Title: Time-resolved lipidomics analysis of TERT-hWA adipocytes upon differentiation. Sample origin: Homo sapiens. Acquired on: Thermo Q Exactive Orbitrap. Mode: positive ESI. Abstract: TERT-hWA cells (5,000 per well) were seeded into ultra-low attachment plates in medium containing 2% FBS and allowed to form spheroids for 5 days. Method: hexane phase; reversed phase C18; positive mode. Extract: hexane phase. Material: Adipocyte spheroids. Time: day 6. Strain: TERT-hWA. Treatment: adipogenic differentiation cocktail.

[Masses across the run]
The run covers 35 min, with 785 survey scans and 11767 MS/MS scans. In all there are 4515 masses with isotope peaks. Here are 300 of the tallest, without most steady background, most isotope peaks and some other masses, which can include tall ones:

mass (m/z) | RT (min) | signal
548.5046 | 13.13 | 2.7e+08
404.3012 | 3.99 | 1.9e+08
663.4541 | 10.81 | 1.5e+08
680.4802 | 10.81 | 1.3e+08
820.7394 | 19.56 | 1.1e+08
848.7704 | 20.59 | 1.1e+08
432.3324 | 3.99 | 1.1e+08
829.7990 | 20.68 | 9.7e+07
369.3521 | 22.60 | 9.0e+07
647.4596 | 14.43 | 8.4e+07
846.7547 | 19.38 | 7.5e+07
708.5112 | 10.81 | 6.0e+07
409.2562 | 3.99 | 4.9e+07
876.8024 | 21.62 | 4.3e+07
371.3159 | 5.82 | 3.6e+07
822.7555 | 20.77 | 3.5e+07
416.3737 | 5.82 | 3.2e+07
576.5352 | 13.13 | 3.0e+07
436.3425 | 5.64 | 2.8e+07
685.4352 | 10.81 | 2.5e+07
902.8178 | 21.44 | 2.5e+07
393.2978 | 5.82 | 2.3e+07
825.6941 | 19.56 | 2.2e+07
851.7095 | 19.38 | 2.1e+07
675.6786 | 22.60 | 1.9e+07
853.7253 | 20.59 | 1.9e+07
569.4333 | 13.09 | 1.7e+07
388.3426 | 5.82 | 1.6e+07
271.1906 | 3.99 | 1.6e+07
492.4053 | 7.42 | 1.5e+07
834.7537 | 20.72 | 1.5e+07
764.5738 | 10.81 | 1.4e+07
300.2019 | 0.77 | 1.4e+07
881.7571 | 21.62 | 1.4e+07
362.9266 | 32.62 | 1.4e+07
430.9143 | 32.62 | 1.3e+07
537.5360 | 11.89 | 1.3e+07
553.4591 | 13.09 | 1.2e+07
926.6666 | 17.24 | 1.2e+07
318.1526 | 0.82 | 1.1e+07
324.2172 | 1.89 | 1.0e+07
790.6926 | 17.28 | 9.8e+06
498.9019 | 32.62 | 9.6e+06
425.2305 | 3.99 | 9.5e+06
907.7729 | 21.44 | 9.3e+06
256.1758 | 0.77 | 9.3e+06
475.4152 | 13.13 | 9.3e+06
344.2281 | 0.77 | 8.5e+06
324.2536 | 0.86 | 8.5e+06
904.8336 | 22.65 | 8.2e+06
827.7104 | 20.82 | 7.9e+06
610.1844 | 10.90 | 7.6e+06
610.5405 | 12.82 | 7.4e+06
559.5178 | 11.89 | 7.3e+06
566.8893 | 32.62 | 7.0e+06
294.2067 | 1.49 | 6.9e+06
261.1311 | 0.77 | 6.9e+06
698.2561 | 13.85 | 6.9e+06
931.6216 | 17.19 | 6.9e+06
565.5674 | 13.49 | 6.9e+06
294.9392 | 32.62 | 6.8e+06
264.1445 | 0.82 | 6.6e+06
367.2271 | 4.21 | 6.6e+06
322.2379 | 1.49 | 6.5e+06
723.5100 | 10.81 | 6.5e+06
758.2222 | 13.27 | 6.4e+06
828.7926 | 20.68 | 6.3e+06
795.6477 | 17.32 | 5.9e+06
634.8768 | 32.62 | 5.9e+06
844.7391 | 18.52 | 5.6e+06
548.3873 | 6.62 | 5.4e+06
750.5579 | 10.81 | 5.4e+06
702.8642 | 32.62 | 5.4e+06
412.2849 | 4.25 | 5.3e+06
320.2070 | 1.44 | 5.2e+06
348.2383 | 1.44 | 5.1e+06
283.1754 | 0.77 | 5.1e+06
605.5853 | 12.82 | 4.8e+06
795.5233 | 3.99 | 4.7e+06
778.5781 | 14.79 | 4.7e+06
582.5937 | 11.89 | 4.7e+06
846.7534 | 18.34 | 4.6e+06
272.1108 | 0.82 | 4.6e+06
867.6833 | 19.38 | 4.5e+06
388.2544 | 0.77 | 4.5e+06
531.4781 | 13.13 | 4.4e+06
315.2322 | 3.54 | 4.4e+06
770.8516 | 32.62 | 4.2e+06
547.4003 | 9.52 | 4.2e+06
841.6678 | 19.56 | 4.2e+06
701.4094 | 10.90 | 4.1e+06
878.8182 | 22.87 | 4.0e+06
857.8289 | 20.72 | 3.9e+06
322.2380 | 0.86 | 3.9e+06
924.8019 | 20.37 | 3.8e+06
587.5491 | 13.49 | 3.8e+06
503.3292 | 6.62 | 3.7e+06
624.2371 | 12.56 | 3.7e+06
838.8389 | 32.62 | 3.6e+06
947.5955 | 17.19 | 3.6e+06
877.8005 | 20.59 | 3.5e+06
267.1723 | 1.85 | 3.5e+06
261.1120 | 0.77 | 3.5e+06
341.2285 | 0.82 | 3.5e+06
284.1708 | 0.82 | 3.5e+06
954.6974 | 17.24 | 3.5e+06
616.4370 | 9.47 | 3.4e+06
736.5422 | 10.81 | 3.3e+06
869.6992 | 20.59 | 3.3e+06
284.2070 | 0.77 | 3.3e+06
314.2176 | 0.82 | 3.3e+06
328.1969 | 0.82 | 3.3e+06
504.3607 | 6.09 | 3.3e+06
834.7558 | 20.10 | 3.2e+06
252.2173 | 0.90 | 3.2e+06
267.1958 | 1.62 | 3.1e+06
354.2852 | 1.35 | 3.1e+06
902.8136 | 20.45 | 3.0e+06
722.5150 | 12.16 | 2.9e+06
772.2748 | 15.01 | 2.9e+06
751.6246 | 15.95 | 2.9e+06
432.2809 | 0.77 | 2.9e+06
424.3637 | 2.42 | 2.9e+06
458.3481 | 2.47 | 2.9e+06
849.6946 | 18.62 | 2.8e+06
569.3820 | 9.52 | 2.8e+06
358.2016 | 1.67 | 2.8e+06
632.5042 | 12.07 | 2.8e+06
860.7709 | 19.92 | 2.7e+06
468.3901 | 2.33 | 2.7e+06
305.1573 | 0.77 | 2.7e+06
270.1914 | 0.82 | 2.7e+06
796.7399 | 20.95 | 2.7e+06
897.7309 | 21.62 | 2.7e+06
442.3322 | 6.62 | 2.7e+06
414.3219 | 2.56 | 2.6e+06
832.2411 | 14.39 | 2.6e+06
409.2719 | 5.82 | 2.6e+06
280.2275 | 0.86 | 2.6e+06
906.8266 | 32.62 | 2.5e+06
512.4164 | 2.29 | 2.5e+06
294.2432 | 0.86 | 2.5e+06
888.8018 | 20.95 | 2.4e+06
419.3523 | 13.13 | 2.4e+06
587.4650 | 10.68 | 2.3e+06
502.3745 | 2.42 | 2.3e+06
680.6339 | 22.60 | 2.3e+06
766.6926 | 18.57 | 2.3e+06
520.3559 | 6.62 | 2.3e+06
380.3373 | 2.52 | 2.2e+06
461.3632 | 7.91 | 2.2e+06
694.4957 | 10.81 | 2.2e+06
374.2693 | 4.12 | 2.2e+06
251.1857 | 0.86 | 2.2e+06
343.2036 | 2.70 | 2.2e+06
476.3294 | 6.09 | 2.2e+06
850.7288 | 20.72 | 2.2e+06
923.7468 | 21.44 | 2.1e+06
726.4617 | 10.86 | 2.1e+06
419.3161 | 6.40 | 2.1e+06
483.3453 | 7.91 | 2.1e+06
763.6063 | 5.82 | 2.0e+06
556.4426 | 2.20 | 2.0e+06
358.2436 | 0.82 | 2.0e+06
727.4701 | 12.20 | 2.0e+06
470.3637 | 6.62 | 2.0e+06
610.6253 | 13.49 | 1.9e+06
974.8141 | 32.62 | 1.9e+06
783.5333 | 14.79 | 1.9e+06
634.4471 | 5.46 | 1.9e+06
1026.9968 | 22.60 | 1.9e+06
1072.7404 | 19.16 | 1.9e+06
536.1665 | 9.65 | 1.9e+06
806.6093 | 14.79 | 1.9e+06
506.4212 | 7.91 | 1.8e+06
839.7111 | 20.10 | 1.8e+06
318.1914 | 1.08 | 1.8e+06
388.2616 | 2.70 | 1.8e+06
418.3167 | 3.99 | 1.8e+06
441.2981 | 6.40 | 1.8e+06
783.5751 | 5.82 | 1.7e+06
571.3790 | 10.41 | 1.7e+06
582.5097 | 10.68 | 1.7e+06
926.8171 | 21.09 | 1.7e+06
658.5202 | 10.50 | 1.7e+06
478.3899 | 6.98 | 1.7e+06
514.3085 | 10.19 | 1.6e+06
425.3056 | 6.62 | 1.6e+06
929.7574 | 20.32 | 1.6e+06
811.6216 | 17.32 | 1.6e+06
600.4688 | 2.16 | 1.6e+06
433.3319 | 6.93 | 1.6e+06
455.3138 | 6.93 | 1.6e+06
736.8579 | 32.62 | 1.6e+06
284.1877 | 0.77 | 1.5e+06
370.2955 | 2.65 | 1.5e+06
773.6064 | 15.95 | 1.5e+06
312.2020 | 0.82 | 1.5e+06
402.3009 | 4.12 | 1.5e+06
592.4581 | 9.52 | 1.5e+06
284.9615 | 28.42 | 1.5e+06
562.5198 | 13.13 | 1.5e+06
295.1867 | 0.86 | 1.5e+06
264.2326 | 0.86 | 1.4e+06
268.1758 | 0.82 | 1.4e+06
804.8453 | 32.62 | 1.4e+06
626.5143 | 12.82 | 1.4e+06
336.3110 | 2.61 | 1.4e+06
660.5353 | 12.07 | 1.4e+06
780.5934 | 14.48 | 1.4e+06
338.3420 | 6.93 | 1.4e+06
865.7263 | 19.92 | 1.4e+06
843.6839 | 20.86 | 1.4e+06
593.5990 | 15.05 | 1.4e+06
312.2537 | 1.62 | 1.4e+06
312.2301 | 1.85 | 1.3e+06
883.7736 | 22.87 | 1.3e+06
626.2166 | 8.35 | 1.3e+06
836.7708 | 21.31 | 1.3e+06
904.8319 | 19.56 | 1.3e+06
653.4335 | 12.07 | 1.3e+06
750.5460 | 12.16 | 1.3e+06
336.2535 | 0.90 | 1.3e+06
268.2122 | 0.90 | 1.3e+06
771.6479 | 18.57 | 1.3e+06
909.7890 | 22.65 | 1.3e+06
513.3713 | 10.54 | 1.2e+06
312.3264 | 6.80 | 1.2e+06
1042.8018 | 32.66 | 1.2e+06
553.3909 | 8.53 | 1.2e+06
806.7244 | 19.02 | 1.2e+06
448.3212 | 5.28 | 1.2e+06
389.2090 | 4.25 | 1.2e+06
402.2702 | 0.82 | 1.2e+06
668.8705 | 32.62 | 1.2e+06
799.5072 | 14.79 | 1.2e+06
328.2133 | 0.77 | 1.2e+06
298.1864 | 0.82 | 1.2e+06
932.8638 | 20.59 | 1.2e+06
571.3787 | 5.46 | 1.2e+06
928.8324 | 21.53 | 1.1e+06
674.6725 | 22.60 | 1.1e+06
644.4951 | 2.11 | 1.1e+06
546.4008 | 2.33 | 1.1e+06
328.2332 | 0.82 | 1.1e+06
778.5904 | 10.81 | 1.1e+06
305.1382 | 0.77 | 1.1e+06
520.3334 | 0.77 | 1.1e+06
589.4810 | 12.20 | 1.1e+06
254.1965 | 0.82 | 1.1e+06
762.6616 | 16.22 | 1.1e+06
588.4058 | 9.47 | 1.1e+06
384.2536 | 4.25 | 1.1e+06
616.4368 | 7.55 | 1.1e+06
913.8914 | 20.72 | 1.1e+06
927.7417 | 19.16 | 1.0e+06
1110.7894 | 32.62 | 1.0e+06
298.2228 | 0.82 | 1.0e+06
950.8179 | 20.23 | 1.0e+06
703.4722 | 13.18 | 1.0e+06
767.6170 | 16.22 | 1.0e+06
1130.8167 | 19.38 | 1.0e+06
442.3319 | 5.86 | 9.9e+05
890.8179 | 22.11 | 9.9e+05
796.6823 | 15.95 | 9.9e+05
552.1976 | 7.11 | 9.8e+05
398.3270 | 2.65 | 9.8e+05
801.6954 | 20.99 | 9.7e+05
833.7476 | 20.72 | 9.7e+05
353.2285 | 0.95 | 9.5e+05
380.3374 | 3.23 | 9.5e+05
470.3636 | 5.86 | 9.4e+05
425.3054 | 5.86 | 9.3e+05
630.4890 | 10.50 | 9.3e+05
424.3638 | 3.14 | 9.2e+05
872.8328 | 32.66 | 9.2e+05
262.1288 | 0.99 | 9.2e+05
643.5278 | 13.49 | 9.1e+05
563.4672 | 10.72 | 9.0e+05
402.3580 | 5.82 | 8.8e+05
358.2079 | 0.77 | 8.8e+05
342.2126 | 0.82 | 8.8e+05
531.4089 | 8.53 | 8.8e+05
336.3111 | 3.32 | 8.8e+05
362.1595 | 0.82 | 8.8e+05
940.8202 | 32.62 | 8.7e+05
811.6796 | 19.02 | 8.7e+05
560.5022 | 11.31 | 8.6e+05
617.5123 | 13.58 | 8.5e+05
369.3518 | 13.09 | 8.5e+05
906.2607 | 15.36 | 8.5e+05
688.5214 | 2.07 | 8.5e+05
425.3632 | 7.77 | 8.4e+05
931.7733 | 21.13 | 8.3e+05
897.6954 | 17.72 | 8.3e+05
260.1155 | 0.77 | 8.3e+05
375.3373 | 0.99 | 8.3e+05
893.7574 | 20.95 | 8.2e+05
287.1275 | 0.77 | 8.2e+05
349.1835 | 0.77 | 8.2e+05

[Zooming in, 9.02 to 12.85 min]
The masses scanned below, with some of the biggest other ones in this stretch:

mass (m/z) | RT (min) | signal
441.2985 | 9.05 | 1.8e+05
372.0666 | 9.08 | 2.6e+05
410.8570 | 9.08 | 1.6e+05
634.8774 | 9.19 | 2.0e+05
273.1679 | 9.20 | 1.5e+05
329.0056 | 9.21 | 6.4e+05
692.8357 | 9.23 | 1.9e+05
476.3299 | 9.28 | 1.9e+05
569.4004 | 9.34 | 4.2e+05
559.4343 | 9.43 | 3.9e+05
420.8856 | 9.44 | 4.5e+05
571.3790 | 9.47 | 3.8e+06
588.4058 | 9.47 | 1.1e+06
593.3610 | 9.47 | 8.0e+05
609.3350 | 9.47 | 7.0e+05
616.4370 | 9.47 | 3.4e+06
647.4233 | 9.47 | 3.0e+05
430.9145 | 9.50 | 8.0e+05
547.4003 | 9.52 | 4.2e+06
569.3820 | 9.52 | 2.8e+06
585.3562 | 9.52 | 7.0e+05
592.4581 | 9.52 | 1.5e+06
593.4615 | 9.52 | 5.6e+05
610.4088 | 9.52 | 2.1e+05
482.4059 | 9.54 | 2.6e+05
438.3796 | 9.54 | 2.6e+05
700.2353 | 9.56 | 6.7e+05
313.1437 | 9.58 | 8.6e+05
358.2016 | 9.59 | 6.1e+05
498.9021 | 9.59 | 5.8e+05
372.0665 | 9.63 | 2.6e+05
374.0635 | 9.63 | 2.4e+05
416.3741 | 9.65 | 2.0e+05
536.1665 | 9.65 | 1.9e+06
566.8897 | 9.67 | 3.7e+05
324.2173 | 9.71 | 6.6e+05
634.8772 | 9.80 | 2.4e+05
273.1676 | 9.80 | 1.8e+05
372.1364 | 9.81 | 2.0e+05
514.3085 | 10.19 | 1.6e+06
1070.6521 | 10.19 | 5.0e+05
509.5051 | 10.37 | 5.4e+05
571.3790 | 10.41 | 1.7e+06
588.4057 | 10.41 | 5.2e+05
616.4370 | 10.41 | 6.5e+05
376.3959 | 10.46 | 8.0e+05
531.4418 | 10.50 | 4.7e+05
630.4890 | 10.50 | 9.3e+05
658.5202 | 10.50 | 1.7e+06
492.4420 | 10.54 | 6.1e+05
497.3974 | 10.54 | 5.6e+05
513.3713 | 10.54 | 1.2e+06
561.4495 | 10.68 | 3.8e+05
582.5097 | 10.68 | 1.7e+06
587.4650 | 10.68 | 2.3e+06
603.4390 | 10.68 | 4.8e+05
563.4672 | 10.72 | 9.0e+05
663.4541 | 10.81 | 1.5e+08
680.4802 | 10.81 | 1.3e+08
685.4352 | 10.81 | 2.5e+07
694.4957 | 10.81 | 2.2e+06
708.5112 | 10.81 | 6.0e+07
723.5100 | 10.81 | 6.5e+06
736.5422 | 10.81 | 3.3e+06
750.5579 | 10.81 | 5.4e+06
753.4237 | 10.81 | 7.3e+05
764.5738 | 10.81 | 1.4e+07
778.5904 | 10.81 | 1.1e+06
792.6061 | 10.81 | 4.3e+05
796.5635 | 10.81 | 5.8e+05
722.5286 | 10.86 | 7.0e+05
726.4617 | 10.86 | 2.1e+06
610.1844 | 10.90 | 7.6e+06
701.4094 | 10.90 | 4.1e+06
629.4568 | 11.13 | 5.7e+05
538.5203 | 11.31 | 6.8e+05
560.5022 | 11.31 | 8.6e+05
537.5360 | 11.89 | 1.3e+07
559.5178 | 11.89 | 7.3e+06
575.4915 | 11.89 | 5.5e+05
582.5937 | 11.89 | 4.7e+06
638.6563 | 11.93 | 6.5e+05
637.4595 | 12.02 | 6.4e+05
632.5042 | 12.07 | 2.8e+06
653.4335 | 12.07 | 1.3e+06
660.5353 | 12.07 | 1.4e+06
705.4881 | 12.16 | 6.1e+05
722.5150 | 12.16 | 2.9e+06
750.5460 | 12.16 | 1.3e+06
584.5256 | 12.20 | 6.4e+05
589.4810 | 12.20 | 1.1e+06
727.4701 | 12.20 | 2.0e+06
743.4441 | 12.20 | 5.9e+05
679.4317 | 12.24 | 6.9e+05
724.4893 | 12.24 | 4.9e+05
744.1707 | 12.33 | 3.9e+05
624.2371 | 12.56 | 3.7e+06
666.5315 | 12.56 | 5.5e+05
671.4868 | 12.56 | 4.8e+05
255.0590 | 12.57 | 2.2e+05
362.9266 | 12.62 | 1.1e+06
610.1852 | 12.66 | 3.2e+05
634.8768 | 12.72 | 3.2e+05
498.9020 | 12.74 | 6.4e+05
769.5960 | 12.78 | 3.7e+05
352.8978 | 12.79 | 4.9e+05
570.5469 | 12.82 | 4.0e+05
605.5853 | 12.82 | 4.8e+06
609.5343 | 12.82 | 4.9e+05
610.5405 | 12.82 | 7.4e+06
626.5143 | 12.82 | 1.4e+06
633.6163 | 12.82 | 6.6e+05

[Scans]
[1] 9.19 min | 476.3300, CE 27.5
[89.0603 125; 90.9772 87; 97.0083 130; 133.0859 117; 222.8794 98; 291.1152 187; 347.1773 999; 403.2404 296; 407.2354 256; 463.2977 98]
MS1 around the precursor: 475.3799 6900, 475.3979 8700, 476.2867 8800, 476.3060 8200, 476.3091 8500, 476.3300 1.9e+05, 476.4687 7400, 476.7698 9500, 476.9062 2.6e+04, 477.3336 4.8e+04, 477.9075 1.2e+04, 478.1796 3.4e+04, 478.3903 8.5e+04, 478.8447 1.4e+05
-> [M+NH4]+ of C28H43O3P; best candidate, uncertain: bis(2,4-ditert-butylphenyl) hydrogen phosphite, CC(C)(C)c1ccc(OP(O)Oc2ccc(C(C)(C)C)cc2C(C)(C)C)c(C(C)(C)C)c1. Likely class: Benzene and substituted derivatives.
Peak formulas, by exact mass: 291.1152 C16H20O3P+ loss of C12H27N | 347.1773 C20H28O3P+ loss of C8H19N | 403.2404 C24H36O3P+ loss of C4H11N
Structure candidates for C28H43O3P [M+NH4]+, most likely first: bis(2,4-ditert-butylphenyl) hydrogen phosphite, CC(C)(C)c1ccc(OP(O)Oc2ccc(C(C)(C)C)cc2C(C)(C)C)c(C(C)(C)C)c1 0.53 | not listed 0.47

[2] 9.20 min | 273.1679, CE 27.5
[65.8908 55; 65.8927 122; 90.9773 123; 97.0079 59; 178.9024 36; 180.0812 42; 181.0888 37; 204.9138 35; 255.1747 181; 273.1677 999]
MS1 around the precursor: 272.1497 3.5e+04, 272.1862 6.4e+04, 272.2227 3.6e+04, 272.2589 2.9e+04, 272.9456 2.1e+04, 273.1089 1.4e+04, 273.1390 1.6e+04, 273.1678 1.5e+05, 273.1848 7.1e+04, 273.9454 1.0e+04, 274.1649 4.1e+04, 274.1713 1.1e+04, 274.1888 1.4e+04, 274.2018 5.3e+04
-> Composition C12H26NaO5+; not identified further. This ion alone may not settle the call. The spectrum may be mixed.

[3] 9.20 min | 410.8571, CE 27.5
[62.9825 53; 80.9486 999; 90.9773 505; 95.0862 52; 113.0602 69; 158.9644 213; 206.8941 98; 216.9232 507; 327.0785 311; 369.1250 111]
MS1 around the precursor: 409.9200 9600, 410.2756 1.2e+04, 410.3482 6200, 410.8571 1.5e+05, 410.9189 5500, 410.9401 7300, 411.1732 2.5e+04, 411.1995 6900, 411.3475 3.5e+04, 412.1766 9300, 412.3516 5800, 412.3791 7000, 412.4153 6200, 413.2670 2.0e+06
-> Reads as salt cluster ion (C4H4O8Cl2Na7+).

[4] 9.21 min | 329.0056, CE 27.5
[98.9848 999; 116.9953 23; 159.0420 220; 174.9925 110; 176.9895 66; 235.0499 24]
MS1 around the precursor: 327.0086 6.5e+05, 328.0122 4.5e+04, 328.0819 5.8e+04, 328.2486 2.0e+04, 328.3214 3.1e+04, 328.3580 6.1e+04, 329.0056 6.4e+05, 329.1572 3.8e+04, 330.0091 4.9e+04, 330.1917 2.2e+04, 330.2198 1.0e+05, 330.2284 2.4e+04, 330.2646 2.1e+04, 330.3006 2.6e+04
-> Tentative composition C9H19Cl3O4P+. The selected precursor is its M+2 isotope peak.

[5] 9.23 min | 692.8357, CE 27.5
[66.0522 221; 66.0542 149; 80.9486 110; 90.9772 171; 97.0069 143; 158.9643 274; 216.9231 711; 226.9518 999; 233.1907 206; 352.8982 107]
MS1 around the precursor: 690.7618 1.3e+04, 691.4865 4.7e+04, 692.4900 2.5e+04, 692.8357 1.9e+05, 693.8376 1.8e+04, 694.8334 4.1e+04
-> Likely inorganic or metal-containing ion.

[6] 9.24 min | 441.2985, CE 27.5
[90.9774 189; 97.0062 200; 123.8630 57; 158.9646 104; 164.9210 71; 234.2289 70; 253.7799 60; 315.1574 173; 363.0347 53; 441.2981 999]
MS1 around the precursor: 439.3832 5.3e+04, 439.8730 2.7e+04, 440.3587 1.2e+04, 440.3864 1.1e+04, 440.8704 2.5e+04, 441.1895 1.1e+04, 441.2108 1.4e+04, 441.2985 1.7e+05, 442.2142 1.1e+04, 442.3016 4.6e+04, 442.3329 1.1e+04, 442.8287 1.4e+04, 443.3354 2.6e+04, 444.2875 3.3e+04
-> Composition C26H42NaO4+; not identified further.

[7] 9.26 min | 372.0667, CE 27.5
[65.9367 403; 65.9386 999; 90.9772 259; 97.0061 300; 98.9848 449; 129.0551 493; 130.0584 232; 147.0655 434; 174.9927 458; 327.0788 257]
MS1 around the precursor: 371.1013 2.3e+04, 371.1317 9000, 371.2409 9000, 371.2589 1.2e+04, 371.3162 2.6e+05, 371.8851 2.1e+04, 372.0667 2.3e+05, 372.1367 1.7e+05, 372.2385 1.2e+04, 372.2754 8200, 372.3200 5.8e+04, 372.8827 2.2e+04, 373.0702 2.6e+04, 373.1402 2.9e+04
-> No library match. No formula scored well. By mass alone: 147.0655 C6H11O4+, 129.0551 C6H9O3+. The spectrum may be mixed.

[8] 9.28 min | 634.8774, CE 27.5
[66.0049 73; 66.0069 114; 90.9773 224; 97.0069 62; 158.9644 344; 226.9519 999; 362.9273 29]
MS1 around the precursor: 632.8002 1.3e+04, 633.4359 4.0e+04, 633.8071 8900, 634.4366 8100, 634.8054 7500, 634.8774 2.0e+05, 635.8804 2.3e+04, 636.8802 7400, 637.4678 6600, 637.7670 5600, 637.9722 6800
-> Likely salt cluster ion.

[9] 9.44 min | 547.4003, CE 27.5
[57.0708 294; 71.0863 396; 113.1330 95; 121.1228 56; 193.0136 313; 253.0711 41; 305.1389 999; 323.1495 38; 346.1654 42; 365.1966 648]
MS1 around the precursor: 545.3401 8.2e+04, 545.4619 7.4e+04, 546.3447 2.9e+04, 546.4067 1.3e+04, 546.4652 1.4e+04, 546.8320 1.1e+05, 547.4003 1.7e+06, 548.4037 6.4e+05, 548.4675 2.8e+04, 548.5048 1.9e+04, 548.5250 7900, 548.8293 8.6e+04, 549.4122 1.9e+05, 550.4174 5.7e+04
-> [M+H]+ of C33H54O6; probably Tris(2-ethylhexyl)trimellitate, CCCCC(CC)COC(=O)c1ccc(C(=O)OCC(CC)CCCC)c(C(=O)OCC(CC)CCCC)c1 or a near isomer. Likely class: Benzene and substituted derivatives.
Peak formulas, by exact mass: 57.0708 C4H9+ | 71.0863 C5H11+ | 113.1330 C8H17+ | 193.0136 C9H5O5+ | 253.0711 C12H13O6+ | 305.1389 C17H21O5+ | 365.1966 C20H29O6+ loss of C13H26
Structure candidates for C33H54O6 [M+H]+, most likely first: Tris(2-ethylhexyl)trimellitate, CCCCC(CC)COC(=O)c1ccc(C(=O)OCC(CC)CCCC)c(C(=O)OCC(CC)CCCC)c1 0.35 | trioctyl benzene-1,2,4-tricarboxylate, CCCCCCCCOC(=O)c1ccc(C(=O)OCCCCCCCC)c(C(=O)OCCCCCCCC)c1 0.17 | tris(6-methylheptyl) benzene-1,2,4-tricarboxylate, CC(C)CCCCCOC(=O)c1ccc(C(=O)OCCCCCC(C)C)c(C(=O)OCCCCCC(C)C)c1 0.12 | tris(6-methylheptyl) benzene-1,3,5-tricarboxylate, CC(C)CCCCCOC(=O)c1cc(C(=O)OCCCCCC(C)C)cc(C(=O)OCCCCCC(C)C)c1 0.04 | not listed 0.32

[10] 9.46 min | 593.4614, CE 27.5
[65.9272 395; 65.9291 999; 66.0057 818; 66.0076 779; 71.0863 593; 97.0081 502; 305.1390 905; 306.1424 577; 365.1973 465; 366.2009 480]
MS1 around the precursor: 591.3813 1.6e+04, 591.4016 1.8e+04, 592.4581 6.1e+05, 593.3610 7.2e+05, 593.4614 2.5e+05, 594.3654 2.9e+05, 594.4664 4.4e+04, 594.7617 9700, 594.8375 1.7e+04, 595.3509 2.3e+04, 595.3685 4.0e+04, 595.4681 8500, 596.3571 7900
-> Tentative composition C35H62NO6+. The selected precursor is its M+1 isotope peak. The spectrum may be mixed.

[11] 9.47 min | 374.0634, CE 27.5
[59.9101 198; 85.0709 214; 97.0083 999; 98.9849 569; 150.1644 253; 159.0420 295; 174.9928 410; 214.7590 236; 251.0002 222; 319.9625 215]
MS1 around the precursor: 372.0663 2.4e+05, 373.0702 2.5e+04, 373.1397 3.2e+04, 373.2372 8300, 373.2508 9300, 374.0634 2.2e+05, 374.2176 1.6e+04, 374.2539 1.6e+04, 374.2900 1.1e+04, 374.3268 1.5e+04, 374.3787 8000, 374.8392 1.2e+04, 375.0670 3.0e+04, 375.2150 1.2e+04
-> Likely inorganic or metal-containing ion. This scan alone may not settle the call.

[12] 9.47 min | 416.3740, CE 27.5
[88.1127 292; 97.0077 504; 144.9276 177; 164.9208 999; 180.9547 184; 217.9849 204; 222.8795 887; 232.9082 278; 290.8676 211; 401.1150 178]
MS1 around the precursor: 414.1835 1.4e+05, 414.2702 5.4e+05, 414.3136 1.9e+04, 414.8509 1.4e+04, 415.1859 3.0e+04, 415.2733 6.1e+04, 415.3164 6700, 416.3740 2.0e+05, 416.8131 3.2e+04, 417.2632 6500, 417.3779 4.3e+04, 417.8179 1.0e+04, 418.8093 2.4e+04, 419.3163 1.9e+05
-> Tentative composition C24H50NO4+. This scan alone may not settle the call. Some main peaks are unassigned, so the spectrum may be mixed.

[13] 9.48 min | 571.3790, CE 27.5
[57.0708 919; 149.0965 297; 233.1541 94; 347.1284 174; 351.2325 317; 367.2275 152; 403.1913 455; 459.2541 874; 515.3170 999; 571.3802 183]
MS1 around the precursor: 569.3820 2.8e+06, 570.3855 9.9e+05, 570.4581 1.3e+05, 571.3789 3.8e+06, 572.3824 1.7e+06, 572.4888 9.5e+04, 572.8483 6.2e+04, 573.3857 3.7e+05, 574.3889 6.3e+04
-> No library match. No formula scored well. Neutral losses: C4H8 to 515.3170. By mass alone: 149.0965 C10H13O+.

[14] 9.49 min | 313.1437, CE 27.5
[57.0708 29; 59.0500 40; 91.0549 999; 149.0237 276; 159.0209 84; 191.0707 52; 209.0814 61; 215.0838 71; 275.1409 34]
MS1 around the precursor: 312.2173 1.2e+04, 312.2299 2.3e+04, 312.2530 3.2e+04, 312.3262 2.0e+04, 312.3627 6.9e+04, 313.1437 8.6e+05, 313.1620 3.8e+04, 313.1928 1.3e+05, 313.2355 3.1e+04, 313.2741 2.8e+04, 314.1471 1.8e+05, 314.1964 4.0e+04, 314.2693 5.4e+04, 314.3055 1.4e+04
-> [M+H]+ of C19H20O4; probably Benzyl butyl phthalate, CCCCOC(=O)c1ccccc1C(=O)OCc1ccccc1 or a near isomer. Likely class: Benzene and substituted derivatives.
Peak formulas, by exact mass: 59.0500 C3H7O+ | 91.0549 C7H7+ | 149.0237 C8H5O3+ loss of C11H16O | 191.0707 C11H11O3+ loss of C8H10O | 209.0814 C11H13O4+ loss of C8H8

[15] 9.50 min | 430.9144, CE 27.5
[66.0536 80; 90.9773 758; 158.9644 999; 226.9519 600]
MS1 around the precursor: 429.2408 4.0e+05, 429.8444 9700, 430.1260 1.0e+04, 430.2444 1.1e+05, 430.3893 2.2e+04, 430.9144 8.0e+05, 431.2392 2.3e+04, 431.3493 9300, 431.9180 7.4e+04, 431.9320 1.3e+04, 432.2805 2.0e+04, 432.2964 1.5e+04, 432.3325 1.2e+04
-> Likely salt cluster ion.

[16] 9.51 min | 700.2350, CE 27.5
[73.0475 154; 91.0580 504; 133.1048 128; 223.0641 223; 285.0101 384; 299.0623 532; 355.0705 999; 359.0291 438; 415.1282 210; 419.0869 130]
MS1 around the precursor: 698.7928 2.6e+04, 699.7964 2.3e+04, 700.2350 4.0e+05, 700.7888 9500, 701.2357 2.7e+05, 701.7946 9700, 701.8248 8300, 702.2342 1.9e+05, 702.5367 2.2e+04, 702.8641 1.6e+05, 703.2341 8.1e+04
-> Likely siloxane background ion.

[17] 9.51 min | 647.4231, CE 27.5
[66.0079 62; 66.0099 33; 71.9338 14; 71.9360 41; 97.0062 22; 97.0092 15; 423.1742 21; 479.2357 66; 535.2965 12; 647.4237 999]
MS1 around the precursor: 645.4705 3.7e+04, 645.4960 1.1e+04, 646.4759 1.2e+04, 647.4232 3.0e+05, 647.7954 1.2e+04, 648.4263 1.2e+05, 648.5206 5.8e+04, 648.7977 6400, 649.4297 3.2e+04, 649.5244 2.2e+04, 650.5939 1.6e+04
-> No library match. No formula scored well.

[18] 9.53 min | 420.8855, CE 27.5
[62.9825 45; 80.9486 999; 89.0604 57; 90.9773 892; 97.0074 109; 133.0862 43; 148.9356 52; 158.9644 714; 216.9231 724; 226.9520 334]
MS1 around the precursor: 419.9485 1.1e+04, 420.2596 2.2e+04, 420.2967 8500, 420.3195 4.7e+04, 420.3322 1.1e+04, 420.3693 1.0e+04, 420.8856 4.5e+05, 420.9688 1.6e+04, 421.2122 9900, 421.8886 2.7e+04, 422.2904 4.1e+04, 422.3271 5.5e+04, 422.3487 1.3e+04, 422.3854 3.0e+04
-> Likely inorganic or metal-containing ion.

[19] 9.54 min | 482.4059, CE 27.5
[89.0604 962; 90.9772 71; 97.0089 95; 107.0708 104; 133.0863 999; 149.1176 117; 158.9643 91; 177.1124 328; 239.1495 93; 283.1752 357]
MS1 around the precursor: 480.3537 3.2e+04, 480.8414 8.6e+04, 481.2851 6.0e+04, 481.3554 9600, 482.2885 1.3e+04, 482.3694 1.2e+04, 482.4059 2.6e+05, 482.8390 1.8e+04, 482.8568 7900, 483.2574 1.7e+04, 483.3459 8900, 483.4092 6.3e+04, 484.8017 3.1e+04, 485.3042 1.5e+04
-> C25H56NO7+; most likely C25H52O7 as [M+NH4]+. No structure assigned. Likely class: Organooxygen compounds.
Peak formulas, by exact mass: 107.0708 C4H11O3+ | 149.1176 C7H17O3+ | 239.1495 C10H23O6+ | 283.1752 C12H27O7+ loss of C13H29N
Structure candidates for C25H52O7 [M+NH4]+, most likely first: CCCCCCCCCCCCCOCCOCCOCCOCCOCCOCCO 0.27 | CCCCCCCCCCCC(C)OCCOCCOCCOCCOCCOCCO (in silico) 0.08 | not listed 0.65

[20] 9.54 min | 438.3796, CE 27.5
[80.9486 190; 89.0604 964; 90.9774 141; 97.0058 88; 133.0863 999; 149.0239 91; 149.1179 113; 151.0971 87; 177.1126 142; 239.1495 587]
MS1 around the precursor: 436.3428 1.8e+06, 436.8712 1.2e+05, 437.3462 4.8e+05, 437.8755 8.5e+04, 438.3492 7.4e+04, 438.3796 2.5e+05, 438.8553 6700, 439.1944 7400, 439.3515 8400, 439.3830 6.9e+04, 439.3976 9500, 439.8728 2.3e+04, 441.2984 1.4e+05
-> C23H52NO6+; most likely C23H48O6 as [M+NH4]+. No structure assigned.
Peak formulas, by exact mass: 149.1179 C7H17O3+ | 151.0971 C6H15O4+ | 239.1495 C10H23O6+ loss of C13H29N

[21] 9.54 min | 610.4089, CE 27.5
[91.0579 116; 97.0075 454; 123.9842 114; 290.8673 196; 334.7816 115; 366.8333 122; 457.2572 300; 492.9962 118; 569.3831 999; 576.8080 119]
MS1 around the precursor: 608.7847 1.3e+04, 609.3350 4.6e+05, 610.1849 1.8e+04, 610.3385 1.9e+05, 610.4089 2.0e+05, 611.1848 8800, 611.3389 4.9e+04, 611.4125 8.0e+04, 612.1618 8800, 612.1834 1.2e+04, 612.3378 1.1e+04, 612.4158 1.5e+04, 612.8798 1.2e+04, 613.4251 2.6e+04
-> Tentative composition C35H57NNaO6+. This ion alone may not settle the call. The spectrum may be mixed.

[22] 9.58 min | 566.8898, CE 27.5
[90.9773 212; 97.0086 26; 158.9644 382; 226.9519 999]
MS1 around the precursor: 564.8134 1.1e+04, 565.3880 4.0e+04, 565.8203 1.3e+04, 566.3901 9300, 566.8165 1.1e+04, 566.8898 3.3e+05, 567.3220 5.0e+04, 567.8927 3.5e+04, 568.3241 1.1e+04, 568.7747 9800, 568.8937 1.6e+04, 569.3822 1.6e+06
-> Likely salt cluster ion.

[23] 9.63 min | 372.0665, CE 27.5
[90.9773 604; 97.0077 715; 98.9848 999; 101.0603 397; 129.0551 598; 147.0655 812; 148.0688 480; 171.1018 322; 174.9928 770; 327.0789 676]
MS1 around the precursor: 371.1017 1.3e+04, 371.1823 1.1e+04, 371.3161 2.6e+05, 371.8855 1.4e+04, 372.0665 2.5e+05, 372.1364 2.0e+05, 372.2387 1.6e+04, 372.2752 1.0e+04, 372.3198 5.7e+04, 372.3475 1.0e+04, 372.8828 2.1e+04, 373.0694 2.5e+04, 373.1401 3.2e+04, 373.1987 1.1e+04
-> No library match. No formula scored well. By mass alone: 171.1018 C9H15O3+, 147.0655 C6H11O4+, 129.0551 C6H9O3+, 101.0603 C5H9O2+. The spectrum may be mixed.

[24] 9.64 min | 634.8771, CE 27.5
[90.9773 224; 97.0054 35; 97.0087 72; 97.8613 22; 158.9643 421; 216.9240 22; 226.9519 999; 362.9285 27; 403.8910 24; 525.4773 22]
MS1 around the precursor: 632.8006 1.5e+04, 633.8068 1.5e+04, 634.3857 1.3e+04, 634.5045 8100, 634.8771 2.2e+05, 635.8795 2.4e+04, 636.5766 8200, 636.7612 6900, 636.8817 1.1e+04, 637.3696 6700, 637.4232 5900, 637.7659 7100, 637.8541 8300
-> Likely salt cluster ion.

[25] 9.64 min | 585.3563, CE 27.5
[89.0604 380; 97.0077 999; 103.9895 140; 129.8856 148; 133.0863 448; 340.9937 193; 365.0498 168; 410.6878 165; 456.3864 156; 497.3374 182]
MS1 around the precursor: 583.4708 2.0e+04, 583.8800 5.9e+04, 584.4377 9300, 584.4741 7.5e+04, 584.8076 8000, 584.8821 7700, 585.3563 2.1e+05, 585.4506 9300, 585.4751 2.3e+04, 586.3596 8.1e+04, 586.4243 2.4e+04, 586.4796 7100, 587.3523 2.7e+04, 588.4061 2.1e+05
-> Elutes with scan 9, and the two masses fit one molecule, C33H54O6, as [M+H]+ there and [M+K]+ here. So this ion is probably C33H54KO6+.

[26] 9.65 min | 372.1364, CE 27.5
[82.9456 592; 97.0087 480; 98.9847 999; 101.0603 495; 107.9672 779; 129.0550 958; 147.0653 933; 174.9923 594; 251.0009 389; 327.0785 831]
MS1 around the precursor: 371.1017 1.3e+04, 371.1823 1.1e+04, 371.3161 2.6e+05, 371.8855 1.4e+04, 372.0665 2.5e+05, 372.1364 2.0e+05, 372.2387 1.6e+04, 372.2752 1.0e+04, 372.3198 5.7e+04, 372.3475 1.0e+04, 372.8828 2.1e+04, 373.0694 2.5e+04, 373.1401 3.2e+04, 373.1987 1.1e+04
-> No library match. No formula scored well. Neutral losses: C2H7N to 327.0785. By mass alone: 129.0550 C6H9O3+, 101.0603 C5H9O2+. The spectrum may be mixed.

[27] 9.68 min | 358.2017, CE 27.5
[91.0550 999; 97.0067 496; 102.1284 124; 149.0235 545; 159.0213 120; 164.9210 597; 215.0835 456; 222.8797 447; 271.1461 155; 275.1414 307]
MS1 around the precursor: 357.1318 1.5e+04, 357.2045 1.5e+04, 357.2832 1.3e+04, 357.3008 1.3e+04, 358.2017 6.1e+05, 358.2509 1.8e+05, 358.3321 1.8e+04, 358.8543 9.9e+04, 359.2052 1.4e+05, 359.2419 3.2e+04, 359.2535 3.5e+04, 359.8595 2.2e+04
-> Tentative composition C21H28NO4+. The call may need more than this one scan.

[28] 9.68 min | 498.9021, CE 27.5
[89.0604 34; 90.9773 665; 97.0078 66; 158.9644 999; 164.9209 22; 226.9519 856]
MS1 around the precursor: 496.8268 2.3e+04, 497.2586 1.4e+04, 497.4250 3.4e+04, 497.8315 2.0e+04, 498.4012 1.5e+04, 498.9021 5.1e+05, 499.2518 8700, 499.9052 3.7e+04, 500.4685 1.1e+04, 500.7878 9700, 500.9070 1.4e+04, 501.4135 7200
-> Likely salt cluster ion.

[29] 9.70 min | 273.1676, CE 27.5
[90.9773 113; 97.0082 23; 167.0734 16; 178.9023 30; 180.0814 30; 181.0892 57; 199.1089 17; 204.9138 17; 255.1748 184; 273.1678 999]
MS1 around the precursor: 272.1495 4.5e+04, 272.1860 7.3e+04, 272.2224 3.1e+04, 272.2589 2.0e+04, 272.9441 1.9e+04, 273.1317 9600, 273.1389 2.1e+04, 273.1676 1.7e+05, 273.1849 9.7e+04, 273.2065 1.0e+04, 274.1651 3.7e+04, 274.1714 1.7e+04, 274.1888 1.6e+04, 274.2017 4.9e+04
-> Composition C12H26NaO5+; not identified further. This ion alone may not settle the call. The spectrum may be mixed.

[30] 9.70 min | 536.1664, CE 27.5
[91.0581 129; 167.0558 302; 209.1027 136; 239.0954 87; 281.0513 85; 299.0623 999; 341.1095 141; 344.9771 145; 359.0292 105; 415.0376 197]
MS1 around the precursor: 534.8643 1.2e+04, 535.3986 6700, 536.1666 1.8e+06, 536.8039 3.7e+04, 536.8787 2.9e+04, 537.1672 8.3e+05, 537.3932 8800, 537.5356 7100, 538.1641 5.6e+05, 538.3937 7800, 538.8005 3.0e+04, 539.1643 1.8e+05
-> Likely siloxane background ion.

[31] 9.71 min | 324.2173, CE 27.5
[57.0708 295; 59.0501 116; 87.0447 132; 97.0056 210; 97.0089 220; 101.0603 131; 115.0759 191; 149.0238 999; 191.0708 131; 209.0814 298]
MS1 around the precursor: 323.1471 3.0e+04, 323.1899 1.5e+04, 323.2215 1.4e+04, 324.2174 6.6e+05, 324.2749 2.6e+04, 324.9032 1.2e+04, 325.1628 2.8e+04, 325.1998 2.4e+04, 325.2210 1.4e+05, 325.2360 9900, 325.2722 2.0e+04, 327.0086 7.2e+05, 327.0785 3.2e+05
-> C18H30NO4+; most likely C18H26O4 as [M+NH4]+. No structure assigned.
Peak formulas, by exact mass: 57.0708 C4H9+ | 59.0501 C3H7O+ | 87.0447 C4H7O2+ | 101.0603 C5H9O2+ | 115.0759 C6H11O2+ | 149.0238 C8H5O3+ | 209.0814 C11H13O4+ loss of C7H17N
Structure candidates for C18H26O4 [M+NH4]+, most likely first: 2-O-heptyl 1-O-propyl benzene-1,2-dicarboxylate, CCCCCCCOC(=O)c1ccccc1C(=O)OCCC 0.12 | 2-O-heptan-2-yl 1-O-propyl benzene-1,2-dicarboxylate, CCCCCC(C)OC(=O)c1ccccc1C(=O)OCCC 0.06 | CCCOC(=O)c1ccccc1C(=O)OC(C(C)C)C(C)C 0.04 | 2-O-heptan-3-yl 1-O-propyl benzene-1,2-dicarboxylate, CCCCC(CC)OC(=O)c1ccccc1C(=O)OCCC 0.04 | CCCOC(=O)c1ccccc1C(=O)OC(C)CCC(C)C 0.03 | not listed 0.71

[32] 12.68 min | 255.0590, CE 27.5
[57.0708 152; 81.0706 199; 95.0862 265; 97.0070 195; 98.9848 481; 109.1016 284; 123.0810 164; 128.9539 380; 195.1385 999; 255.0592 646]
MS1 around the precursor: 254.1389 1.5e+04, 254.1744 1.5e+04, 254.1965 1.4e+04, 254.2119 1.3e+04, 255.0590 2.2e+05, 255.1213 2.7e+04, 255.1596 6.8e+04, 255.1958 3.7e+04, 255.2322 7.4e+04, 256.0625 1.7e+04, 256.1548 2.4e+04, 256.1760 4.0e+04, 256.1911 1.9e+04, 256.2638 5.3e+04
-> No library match. No formula scored well. The spectrum may be mixed.

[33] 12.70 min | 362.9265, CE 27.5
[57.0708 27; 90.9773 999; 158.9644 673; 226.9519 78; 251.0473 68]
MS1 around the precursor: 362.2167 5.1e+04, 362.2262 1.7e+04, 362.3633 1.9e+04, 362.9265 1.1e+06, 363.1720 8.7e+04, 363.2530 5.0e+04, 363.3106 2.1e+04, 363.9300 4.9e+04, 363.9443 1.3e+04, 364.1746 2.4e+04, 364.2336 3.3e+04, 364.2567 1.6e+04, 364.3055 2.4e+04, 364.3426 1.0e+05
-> Likely salt cluster ion.

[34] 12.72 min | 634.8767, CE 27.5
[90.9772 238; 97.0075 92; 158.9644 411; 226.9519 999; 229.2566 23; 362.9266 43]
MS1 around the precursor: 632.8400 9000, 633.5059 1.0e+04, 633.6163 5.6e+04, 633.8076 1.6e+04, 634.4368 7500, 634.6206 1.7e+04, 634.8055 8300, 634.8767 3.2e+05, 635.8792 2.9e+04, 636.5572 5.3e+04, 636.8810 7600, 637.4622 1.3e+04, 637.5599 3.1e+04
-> Likely salt cluster ion.

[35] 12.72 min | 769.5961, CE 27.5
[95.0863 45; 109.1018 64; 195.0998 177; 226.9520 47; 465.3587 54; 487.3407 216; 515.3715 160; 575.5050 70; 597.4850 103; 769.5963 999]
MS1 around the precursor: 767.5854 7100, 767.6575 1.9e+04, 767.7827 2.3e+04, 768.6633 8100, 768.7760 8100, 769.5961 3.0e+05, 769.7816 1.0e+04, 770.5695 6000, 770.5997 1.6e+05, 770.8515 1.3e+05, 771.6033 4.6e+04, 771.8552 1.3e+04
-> Tentative composition C46H82NaO7+.
Peak formulas, by exact mass: 95.0863 C7H11+ | 109.1018 C8H13+ | 195.0998 C9H16NaO3+ | 465.3587 C28H49O5+ | 487.3407 C28H48NaO5+ | 515.3715 C30H52NaO5+ | 575.5050 C37H67O4+ loss of C9H15NaO3 | 769.5963 C46H82NaO7+ (precursor)

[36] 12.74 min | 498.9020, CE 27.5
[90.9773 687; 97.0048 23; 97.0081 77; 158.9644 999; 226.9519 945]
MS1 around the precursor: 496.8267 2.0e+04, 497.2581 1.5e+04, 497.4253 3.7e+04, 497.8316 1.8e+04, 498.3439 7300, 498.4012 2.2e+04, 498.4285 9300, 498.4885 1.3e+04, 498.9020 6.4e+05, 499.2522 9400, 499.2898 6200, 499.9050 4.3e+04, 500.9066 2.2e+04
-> Likely salt cluster ion.

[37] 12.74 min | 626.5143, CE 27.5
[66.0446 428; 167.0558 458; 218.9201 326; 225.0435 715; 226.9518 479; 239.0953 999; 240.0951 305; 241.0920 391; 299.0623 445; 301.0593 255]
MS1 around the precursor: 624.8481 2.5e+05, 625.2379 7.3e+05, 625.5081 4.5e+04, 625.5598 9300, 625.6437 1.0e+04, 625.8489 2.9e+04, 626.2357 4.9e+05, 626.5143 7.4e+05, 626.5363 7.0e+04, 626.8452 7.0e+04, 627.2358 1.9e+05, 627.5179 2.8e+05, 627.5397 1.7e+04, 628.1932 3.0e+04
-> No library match. No formula scored well.

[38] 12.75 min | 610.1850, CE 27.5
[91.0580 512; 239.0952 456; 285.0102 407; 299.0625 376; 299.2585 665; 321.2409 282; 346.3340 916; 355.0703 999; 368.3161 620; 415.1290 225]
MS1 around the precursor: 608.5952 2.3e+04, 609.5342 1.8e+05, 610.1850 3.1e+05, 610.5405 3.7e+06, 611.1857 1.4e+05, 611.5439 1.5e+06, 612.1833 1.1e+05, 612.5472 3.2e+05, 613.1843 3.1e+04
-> Likely siloxane background ion. This scan alone may not settle the call. The spectrum may be mixed.

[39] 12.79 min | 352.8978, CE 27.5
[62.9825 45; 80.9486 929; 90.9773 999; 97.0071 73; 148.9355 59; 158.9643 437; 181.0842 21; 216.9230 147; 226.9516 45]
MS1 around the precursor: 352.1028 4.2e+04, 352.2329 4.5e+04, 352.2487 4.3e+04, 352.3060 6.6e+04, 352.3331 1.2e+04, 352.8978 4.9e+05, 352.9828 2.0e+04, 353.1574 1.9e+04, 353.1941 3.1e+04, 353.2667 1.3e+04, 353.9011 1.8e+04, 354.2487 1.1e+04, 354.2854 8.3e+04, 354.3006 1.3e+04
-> Likely inorganic or metal-containing ion.

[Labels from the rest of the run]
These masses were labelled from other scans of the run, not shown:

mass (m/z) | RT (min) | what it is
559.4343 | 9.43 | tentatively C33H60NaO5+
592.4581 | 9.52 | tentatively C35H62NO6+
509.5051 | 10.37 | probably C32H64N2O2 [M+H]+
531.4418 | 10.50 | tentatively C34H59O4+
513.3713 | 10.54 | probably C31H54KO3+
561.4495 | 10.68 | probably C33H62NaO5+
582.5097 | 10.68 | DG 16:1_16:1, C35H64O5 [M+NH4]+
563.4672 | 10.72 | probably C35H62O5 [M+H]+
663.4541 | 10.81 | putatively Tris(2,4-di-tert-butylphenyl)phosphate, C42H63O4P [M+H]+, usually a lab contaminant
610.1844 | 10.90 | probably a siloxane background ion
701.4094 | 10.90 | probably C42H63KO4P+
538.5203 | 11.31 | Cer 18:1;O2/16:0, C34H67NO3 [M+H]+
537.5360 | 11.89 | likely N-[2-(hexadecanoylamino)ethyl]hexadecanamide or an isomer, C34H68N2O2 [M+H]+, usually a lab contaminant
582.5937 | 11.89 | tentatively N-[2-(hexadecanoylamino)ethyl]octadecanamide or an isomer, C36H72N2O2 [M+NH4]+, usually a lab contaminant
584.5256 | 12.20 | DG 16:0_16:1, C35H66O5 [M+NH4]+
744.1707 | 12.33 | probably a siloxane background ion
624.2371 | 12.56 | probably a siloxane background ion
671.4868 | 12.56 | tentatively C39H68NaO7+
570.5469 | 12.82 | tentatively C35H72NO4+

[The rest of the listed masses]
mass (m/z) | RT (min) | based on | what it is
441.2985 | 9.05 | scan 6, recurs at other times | probably C26H42NaO4+ (perhaps background, or a peak's tail)
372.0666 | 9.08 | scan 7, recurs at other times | unknown (perhaps background, or a peak's tail)
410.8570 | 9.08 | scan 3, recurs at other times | probably a salt cluster ion (perhaps background, or a peak's tail)
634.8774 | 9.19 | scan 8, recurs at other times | probably a salt cluster ion (perhaps background, or a peak's tail)
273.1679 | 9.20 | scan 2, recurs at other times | probably C12H26NaO5+ (the spectrum may be mixed) (perhaps background, or a peak's tail)
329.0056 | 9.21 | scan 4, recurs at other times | perhaps an isotope peak of C9H19Cl3O4P+ (perhaps background, or a peak's tail)
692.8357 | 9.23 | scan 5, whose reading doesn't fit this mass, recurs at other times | unknown (perhaps background, or a peak's tail)
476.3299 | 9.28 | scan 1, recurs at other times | tentatively bis(2,4-ditert-butylphenyl) hydrogen phosphite, C28H43O3P [M+NH4]+, usually a lab contaminant (perhaps background, or a peak's tail)
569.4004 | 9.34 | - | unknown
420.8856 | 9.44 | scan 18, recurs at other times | probably an inorganic or metal-containing ion (perhaps background, or a peak's tail)
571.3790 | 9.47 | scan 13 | unknown
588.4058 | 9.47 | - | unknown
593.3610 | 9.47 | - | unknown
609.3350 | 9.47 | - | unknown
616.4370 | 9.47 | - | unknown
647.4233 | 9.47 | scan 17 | unknown
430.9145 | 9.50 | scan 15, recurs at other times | probably a salt cluster ion (perhaps background, or a peak's tail)
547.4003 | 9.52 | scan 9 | likely Tris(2-ethylhexyl)trimellitate or an isomer, C33H54O6 [M+H]+, usually a lab contaminant
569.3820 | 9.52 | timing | probably [M+Na]+ of the molecule that gives 547.4003 (likely Tris(2-ethylhexyl)trimellitate or an isomer), usually a lab contaminant
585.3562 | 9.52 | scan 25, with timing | probably [M+K]+ of the molecule that gives 547.4003 (likely Tris(2-ethylhexyl)trimellitate or an isomer), usually a lab contaminant
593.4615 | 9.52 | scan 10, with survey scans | probably an isotope peak of 592.4581
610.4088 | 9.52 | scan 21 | tentatively C35H57NNaO6+ (the spectrum may be mixed)
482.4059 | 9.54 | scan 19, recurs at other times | probably C25H52O7 [M+NH4]+ (perhaps background, or a peak's tail)
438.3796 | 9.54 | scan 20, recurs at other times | probably C23H48O6 [M+NH4]+ (perhaps background, or a peak's tail)
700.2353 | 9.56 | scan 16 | probably a siloxane background ion
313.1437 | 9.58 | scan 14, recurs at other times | likely Benzyl butyl phthalate or an isomer, C19H20O4 [M+H]+, usually a lab contaminant (perhaps background, or a peak's tail)
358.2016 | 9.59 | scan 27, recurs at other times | tentatively C21H28NO4+ (perhaps background, or a peak's tail)
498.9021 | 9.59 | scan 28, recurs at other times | probably a salt cluster ion (perhaps background, or a peak's tail)
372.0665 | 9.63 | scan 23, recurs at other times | unknown (perhaps background, or a peak's tail)
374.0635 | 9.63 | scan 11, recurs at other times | probably an inorganic or metal-containing ion (perhaps background, or a peak's tail)
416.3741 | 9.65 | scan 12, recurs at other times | tentatively C24H50NO4+ (the spectrum may be mixed) (perhaps background, or a peak's tail)
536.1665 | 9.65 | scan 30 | probably a siloxane background ion
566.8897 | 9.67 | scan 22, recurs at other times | probably a salt cluster ion (perhaps background, or a peak's tail)
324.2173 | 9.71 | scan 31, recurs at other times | probably C18H26O4 [M+NH4]+ (perhaps background, or a peak's tail)
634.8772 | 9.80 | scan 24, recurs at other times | probably a salt cluster ion (perhaps background, or a peak's tail)
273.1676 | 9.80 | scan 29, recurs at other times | probably C12H26NaO5+ (the spectrum may be mixed) (perhaps background, or a peak's tail)
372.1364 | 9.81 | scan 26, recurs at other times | unknown (perhaps background, or a peak's tail)
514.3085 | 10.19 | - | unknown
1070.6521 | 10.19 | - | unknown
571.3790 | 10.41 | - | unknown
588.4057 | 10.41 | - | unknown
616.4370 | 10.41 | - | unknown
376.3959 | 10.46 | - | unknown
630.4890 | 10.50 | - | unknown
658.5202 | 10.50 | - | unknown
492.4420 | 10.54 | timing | probably [M+NH4]+ of the molecule that gives 513.3713 (C31H54O3)
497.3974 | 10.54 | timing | probably [M+Na]+ of the molecule that gives 513.3713 (C31H54O3)
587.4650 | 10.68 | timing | probably [M+Na]+ of the molecule that gives 582.5097 (DG 16:1_16:1)
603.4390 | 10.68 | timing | probably [M+K]+ of the molecule that gives 582.5097 (DG 16:1_16:1)
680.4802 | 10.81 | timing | probably [M+NH4]+ of the molecule that gives 663.4541 (putatively Tris(2,4-di-tert-butylphenyl)phosphate), usually a lab contaminant
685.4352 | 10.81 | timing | probably [M+Na]+ of the molecule that gives 663.4541 (putatively Tris(2,4-di-tert-butylphenyl)phosphate), usually a lab contaminant
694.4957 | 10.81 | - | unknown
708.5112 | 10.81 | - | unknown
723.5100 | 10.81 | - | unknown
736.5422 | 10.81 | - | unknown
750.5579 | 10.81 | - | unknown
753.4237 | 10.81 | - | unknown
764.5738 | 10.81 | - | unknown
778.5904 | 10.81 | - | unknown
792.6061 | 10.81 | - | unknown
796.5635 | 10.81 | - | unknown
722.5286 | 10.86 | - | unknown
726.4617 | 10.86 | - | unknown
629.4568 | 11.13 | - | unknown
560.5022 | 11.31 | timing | probably [M+Na]+ of the molecule that gives 538.5203 (Cer 18:1;O2/16:0)
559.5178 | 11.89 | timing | probably [M+Na]+ of the molecule that gives 537.5360 (likely N-[2-(hexadecanoylamino)ethyl]hexadecanamide or an isomer), usually a lab contaminant
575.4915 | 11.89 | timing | probably [M+K]+ of the molecule that gives 537.5360 (likely N-[2-(hexadecanoylamino)ethyl]hexadecanamide or an isomer), usually a lab contaminant
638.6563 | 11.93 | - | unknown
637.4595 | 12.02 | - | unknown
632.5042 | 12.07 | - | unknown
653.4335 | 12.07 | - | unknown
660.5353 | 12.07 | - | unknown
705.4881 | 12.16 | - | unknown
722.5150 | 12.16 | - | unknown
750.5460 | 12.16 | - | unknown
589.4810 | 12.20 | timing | probably [M+Na]+ of the molecule that gives 584.5256 (DG 16:0_16:1)
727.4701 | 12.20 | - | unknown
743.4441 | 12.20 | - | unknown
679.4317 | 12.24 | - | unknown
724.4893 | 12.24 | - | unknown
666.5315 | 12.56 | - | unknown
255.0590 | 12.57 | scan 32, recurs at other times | unknown (perhaps background, or a peak's tail)
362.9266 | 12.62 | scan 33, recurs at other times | probably a salt cluster ion (perhaps background, or a peak's tail)
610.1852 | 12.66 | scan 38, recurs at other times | probably a siloxane background ion (perhaps background, or a peak's tail)
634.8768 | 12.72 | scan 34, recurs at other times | probably a salt cluster ion (perhaps background, or a peak's tail)
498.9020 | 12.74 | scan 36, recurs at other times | probably a salt cluster ion (perhaps background, or a peak's tail)
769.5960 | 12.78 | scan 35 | tentatively C46H82NaO7+
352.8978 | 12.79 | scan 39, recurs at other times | probably an inorganic or metal-containing ion (perhaps background, or a peak's tail)
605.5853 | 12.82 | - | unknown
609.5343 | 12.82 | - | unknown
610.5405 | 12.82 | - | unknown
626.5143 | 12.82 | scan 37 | unknown
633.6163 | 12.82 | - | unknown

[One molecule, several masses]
- At 9.52 min, 3 masses probably come from one molecule, likely Tris(2-ethylhexyl)trimellitate or an isomer (C33H54O6), usually a lab contaminant: 547.4003 [M+H]+, 569.3820 [M+Na]+ and 585.3562 [M+K]+.
- At 10.54 min, 3 masses probably come from one molecule, C31H54O3: 513.3713 [M+K]+, 497.3974 [M+Na]+ and 492.4420 [M+NH4]+.
- At 10.68 min, 3 masses probably come from one molecule, DG 16:1_16:1 (C35H64O5): 582.5097 [M+NH4]+, 587.4650 [M+Na]+ and 603.4390 [M+K]+.
- At 10.81 min, 3 masses probably come from one molecule, putatively Tris(2,4-di-tert-butylphenyl)phosphate (C42H63O4P), usually a lab contaminant: 663.4541 [M+H]+, 685.4352 [M+Na]+ and 680.4802 [M+NH4]+.
- At 11.31 min, 2 masses probably come from one molecule, Cer 18:1;O2/16:0 (C34H67NO3): 538.5203 [M+H]+ and 560.5022 [M+Na]+.
- At 11.89 min, 3 masses probably come from one molecule, likely N-[2-(hexadecanoylamino)ethyl]hexadecanamide or an isomer (C34H68N2O2), usually a lab contaminant: 537.5360 [M+H]+, 559.5178 [M+Na]+ and 575.4915 [M+K]+.
- At 12.20 min, 2 masses probably come from one molecule, DG 16:0_16:1 (C35H66O5): 584.5256 [M+NH4]+ and 589.4810 [M+Na]+.